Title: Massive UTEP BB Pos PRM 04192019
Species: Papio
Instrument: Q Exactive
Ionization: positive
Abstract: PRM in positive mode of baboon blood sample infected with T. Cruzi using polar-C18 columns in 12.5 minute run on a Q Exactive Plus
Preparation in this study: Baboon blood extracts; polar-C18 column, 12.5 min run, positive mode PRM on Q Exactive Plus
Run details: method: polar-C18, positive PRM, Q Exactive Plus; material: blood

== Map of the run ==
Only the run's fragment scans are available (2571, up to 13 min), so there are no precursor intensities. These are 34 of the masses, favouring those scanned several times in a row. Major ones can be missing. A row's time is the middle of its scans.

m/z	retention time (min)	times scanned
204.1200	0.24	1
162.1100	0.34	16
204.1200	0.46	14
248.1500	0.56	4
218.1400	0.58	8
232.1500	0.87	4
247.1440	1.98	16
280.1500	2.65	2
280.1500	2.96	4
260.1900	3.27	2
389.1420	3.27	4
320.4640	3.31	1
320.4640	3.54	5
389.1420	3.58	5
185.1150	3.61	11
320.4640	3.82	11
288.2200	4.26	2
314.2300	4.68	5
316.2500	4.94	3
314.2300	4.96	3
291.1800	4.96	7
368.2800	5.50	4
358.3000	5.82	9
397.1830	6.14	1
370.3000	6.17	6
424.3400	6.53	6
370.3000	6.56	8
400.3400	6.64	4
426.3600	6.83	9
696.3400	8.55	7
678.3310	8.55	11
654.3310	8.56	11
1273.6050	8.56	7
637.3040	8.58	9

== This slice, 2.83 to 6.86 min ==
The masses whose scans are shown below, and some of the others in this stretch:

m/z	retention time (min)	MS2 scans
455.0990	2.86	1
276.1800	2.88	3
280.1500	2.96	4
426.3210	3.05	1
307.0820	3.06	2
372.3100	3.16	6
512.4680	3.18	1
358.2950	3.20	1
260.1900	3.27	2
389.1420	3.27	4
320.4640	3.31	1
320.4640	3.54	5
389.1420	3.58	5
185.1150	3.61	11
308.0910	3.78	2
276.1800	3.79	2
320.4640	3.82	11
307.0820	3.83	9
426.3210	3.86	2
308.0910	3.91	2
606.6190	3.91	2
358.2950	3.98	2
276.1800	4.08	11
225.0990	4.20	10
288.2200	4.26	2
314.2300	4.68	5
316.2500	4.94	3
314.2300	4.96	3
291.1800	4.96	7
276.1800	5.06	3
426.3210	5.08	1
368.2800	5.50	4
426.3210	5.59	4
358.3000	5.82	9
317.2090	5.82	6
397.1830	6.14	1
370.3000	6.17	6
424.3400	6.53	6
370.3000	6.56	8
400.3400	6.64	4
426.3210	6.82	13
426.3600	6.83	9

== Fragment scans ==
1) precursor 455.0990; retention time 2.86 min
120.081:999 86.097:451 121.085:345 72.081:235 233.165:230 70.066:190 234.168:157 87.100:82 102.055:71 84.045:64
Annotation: Small ions: 102.055 C4H8NO2+, 86.097 C5H12N+, 84.045 C4H6NO+, 72.081 C4H10N+, 70.066 C4H8N+. Commonly read as 86.097 (leucine or isoleucine immonium), 70.066 (proline immonium), though other structures fit. No formula scored well. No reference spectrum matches.

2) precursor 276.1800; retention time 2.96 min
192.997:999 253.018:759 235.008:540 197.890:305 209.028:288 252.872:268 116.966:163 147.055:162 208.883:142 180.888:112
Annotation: Composition C13H26NO5+; not identified further. A better scan would help confirm this. Some main peaks are unassigned, so the spectrum may be mixed.

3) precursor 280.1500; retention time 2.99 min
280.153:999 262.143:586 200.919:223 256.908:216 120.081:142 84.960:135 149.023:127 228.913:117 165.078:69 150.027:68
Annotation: Reads as inorganic or metal-containing ion. A better scan would help confirm this. Confidence 0.78.

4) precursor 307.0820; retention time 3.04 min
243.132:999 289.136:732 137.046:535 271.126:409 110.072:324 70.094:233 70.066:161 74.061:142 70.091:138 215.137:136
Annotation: Small ions: 74.061 C3H8NO+, 70.066 C4H8N+. Commonly read as 70.066 (proline immonium), though other structures fit. No formula scored well. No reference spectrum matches.

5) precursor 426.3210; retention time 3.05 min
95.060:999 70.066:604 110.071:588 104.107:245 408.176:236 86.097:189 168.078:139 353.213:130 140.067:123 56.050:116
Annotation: Small ions: 104.107 C5H14NO+, 95.060 C5H7N2+, 86.097 C5H12N+, 70.066 C4H8N+, 56.050 C3H6N+. Commonly read as 104.107 (choline), 86.097 (leucine or isoleucine immonium), 70.066 (proline immonium), though other structures fit. No formula scored well. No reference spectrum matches.

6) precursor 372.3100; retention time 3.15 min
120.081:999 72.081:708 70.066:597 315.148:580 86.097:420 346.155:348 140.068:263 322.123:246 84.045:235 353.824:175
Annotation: Tentative composition C21H42NO4+. A better scan would help confirm this. Confidence 0.72.

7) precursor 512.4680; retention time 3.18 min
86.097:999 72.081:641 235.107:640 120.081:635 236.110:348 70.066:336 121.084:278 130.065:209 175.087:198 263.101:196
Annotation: Small ions: 86.097 C5H12N+, 72.081 C4H10N+, 70.066 C4H8N+. Commonly read as 86.097 (leucine or isoleucine immonium), 70.066 (proline immonium), though other structures fit. No formula scored well. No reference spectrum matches.

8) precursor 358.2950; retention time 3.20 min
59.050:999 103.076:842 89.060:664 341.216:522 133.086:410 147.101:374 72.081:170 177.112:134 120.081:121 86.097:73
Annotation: Peaks explained: 147.101 C7H15O3+, 120.081 C8H10N+, 103.076 C5H11O2+, 86.097 C5H12N+, 72.081 C4H10N+, 59.050 C3H7O+. Tentative composition C20H40NO4+. Confidence 0.76.

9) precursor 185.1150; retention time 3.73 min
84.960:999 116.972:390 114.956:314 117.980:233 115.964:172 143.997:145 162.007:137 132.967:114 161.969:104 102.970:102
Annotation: Reads as inorganic or metal-containing ion. A better scan would help confirm this. Confidence 0.78.

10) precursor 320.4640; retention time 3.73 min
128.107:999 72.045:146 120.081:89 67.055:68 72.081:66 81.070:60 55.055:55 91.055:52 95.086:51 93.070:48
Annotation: Small ions: 120.081 C8H10N+, 81.070 C6H9+, 72.081 C4H10N+, 72.045 C3H6NO+, 67.055 C5H7+. No formula scored well. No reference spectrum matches.

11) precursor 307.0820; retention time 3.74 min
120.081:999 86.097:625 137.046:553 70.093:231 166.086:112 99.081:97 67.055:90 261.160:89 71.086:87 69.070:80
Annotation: Small ions: 120.081 C8H10N+, 86.097 C5H12N+, 71.086 C5H11+, 69.070 C5H9+, 67.055 C5H7+. Commonly read as 120.081 (phenylalanine immonium), 86.097 (leucine or isoleucine immonium), though other structures fit. No formula scored well. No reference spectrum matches.

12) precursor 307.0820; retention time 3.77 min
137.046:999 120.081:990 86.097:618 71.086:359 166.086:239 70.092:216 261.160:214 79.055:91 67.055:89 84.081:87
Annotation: Small ions: 86.097 C5H12N+, 84.081 C5H10N+, 79.055 C6H7+, 71.086 C5H11+, 67.055 C5H7+. Commonly read as 86.097 (leucine or isoleucine immonium), though other structures fit. No formula scored well. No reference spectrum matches.

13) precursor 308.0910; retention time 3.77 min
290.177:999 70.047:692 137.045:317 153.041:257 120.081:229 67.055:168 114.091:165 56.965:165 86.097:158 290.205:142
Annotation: Small ions: 86.097 C5H12N+, 67.055 C5H7+. Commonly read as 86.097 (leucine or isoleucine immonium), though other structures fit. No formula scored well. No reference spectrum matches.

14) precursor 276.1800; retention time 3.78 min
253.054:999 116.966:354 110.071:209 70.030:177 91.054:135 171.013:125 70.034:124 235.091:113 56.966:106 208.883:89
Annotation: Small ions: 70.030 C3H4NO+. No formula scored well. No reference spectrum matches.

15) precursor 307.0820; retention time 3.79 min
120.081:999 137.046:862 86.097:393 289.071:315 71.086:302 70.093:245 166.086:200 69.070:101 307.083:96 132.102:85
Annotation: Precursor loses H2O to 289.071. Small ions: 86.097 C5H12N+, 71.086 C5H11+, 69.070 C5H9+. Commonly read as 86.097 (leucine or isoleucine immonium), though other structures fit. No formula scored well. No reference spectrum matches.

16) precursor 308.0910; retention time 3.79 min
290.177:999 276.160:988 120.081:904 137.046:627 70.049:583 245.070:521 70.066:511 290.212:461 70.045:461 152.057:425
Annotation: Small ions: 70.066 C4H8N+. Commonly read as 70.066 (proline immonium), though other structures fit. No formula scored well. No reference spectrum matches.

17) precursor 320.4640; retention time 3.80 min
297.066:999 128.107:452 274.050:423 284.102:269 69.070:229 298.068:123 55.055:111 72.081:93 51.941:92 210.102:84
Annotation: Small ions: 72.081 C4H10N+, 69.070 C5H9+, 55.055 C4H7+. No formula scored well. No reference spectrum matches.

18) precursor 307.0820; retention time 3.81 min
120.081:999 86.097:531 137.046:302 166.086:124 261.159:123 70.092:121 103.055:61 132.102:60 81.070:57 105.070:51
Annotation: Small ions: 105.070 C8H9+, 103.055 C8H7+, 86.097 C5H12N+, 81.070 C6H9+. Commonly read as 86.097 (leucine or isoleucine immonium), though other structures fit. Formula candidates: C12H17N2NaO4P+ 0.08. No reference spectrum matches.

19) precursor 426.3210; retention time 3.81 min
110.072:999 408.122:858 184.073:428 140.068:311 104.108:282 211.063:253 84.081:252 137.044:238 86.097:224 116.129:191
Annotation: Small ions: 104.108 C5H14NO+, 86.097 C5H12N+, 84.081 C5H10N+. Commonly read as 104.108 (choline), 84.081 (lysine or pipecolate immonium), though other structures fit. No formula scored well. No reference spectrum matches.

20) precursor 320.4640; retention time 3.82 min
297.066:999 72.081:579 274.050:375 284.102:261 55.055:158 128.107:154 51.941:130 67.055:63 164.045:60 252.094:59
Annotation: Small ions: 72.081 C4H10N+, 67.055 C5H7+, 55.055 C4H7+. No formula scored well. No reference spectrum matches.

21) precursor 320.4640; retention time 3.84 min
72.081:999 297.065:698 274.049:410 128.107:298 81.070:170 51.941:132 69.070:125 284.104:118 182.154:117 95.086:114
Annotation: Small ions: 95.086 C7H11+, 81.070 C6H9+, 72.081 C4H10N+, 69.070 C5H9+. No formula scored well. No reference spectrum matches.

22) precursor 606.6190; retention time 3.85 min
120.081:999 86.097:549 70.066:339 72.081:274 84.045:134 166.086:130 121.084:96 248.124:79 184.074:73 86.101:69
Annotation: Small ions: 86.097 C5H12N+, 84.045 C4H6NO+, 72.081 C4H10N+, 70.066 C4H8N+. Commonly read as 70.066 (proline immonium), though other structures fit. Formula candidates: C40H80NO2+ 0.81. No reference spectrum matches.

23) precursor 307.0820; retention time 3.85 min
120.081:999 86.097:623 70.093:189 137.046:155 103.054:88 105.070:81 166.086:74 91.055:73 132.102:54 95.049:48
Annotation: Small ions: 105.070 C8H9+, 91.055 C7H7+, 86.097 C5H12N+. Commonly read as 86.097 (leucine or isoleucine immonium), though other structures fit. No formula scored well. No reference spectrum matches.

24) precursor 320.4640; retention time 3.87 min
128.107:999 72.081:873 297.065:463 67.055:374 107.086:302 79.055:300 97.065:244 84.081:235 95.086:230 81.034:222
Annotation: Small ions: 107.086 C8H11+, 84.081 C5H10N+, 79.055 C6H7+, 72.081 C4H10N+, 67.055 C5H7+. Commonly read as 84.081 (lysine or pipecolate immonium), though other structures fit. No formula scored well. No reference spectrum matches.

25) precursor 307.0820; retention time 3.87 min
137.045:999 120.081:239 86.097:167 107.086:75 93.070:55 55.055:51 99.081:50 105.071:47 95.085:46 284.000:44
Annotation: Small ions: 107.086 C8H11+, 93.070 C7H9+, 86.097 C5H12N+, 55.055 C4H7+. Commonly read as 86.097 (leucine or isoleucine immonium), though other structures fit. No formula scored well. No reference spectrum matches.

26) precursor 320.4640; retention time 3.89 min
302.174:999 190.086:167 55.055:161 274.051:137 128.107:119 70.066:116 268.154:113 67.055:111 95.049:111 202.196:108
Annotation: Small ions: 70.066 C4H8N+, 67.055 C5H7+, 55.055 C4H7+. No formula scored well. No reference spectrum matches.

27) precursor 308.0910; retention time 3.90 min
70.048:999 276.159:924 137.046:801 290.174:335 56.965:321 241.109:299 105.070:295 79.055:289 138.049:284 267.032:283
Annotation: Small ions: 105.070 C8H9+, 79.055 C6H7+. No formula scored well. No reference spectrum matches.

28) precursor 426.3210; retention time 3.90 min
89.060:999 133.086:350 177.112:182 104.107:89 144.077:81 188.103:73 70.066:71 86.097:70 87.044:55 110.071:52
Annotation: Fragments: 104.107 C5H14NO+, 70.066 C4H8N+. Tentative composition C24H44NO5+. Confidence 0.53.

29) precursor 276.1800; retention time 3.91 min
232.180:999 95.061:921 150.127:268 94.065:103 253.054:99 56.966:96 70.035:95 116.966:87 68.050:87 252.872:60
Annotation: Small ions: 95.061 C5H7N2+, 94.065 C6H8N+, 68.050 C4H6N+. No formula scored well. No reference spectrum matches.

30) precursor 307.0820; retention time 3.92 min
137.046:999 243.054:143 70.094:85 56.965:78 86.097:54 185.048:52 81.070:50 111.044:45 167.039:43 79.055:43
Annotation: Small ions: 86.097 C5H12N+, 81.070 C6H9+. No formula scored well. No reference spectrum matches.

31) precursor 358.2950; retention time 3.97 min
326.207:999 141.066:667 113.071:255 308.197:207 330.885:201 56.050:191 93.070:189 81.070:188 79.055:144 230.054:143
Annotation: Tentative composition C20H40NO4+. A better scan would help confirm this.

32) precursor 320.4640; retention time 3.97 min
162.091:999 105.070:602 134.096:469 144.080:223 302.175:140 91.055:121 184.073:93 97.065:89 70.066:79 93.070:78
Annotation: Small ions: 93.070 C7H9+, 91.055 C7H7+, 70.066 C4H8N+. No formula scored well. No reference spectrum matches.

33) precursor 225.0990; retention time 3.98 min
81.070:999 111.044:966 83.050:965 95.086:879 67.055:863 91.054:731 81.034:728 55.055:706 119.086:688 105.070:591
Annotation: Small ions: 95.086 C7H11+, 91.054 C7H7+, 81.070 C6H9+, 67.055 C5H7+, 55.055 C4H7+. Commonly read as 91.054 (benzyl or tropylium), though other structures fit. No formula scored well. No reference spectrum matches.

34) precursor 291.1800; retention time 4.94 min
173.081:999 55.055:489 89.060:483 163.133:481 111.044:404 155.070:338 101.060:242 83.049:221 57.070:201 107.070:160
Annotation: Ion C14H27O6+, likely [M+H]+ of C14H26O6; structure open. Confidence 0.99.
Ranked candidates for C14H26O6 [M+H]+:
- 46% 6-[2-(2-butoxyethoxy)ethoxy]-6-oxohexanoic acid, CCCCOCCOCCOC(=O)CCCCC(=O)O
- 54% not listed

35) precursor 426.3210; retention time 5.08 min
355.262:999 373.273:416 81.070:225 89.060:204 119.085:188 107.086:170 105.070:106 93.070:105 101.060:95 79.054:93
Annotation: Fragments: 373.273 C24H37O3+, 355.262 C24H35O2+, 119.085 C9H11+, 81.070 C6H9+. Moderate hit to cholic acid, CC(CCC(=O)O)C1CCC2C3C(O)CC4CC(O)CCC4(C)C3CC(O)C12C; C24H40O5 as [M+NH4]+. The formula is firmer than the structure.

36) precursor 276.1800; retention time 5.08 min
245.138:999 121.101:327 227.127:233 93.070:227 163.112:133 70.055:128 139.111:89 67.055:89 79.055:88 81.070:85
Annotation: Fragment formulas: 245.138 C12H21O5+, 121.101 C9H13+. Composition C13H26NO5+; not identified further. Confidence 0.98.

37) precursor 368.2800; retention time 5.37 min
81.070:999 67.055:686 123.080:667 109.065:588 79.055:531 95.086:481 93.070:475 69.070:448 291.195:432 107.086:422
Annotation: Composition C21H38NO4+; not identified further. Confidence 0.99.

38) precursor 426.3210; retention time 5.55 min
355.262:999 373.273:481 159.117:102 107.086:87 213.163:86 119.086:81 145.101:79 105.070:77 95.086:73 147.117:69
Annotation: Fragment formulas: 373.273 C24H37O3+, 355.262 C24H35O2+. Neutral formula C24H40O5 ([M+NH4]+); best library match cholic acid, SMILES CC(CCC(=O)O)C1CCC2C3C(O)CC4CC(O)CCC4(C)C3CC(O)C12C. Stereochemistry is not determined.

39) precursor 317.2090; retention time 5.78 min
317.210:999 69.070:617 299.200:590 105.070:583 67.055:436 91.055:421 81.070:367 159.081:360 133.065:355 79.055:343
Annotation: Composition C20H29O3+; not identified further. Confidence 0.92.

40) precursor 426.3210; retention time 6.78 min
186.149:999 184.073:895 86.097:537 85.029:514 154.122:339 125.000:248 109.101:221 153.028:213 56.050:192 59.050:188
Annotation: Lipid: CAR 17:2;O (C24H43NO5, [M+H]+).

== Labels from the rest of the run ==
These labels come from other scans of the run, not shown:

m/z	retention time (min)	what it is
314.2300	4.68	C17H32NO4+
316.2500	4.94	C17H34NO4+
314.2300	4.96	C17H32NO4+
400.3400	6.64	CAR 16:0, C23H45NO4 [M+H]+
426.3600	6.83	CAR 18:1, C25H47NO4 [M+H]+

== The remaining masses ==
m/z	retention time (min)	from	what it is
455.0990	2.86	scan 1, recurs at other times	no label (perhaps background, or a peak's tail)
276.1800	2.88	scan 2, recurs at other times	probably C13H26NO5+ (the spectrum may be mixed) (perhaps background, or a peak's tail)
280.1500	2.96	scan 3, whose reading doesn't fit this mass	no label
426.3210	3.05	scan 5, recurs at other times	no label (perhaps background, or a peak's tail)
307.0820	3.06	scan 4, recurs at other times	no label (perhaps background, or a peak's tail)
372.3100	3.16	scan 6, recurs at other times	tentatively C21H42NO4+ (perhaps background, or a peak's tail)
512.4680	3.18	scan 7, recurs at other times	no label (perhaps background, or a peak's tail)
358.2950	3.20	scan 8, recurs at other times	tentatively C20H40NO4+ (perhaps background, or a peak's tail)
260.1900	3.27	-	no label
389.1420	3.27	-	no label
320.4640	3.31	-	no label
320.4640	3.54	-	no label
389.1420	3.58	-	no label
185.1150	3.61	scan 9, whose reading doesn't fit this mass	no label
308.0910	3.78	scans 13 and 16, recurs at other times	no label (perhaps background, or a peak's tail)
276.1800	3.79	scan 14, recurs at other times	no label (perhaps background, or a peak's tail)
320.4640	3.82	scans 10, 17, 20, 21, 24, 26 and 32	no label
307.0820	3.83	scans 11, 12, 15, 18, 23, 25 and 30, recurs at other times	no label (perhaps background, or a peak's tail)
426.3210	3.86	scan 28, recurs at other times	tentatively C24H44NO5+ (perhaps background, or a peak's tail)
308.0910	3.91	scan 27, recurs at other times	no label (perhaps background, or a peak's tail)
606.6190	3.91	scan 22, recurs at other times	no label (perhaps background, or a peak's tail)
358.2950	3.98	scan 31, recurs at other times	tentatively C20H40NO4+ (perhaps background, or a peak's tail)
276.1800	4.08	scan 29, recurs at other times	no label (perhaps background, or a peak's tail)
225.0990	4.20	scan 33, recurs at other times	no label (perhaps background, or a peak's tail)
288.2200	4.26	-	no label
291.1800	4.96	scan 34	probably C14H26O6 [M+H]+
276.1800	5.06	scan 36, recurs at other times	C13H26NO5+ (perhaps background, or a peak's tail)
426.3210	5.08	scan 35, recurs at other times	tentatively cholic acid or an isomer, C24H40O5 [M+NH4]+ (perhaps background, or a peak's tail)
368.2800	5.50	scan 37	C21H38NO4+
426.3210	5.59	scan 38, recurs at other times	putatively cholic acid, C24H40O5 [M+NH4]+ (perhaps background, or a peak's tail)
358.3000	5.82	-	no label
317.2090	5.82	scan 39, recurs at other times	C20H29O3+ (perhaps background, or a peak's tail)
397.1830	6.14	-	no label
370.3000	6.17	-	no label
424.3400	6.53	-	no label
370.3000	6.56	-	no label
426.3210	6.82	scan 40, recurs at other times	CAR 17:2;O, C24H43NO5 [M+H]+ (perhaps background, or a peak's tail)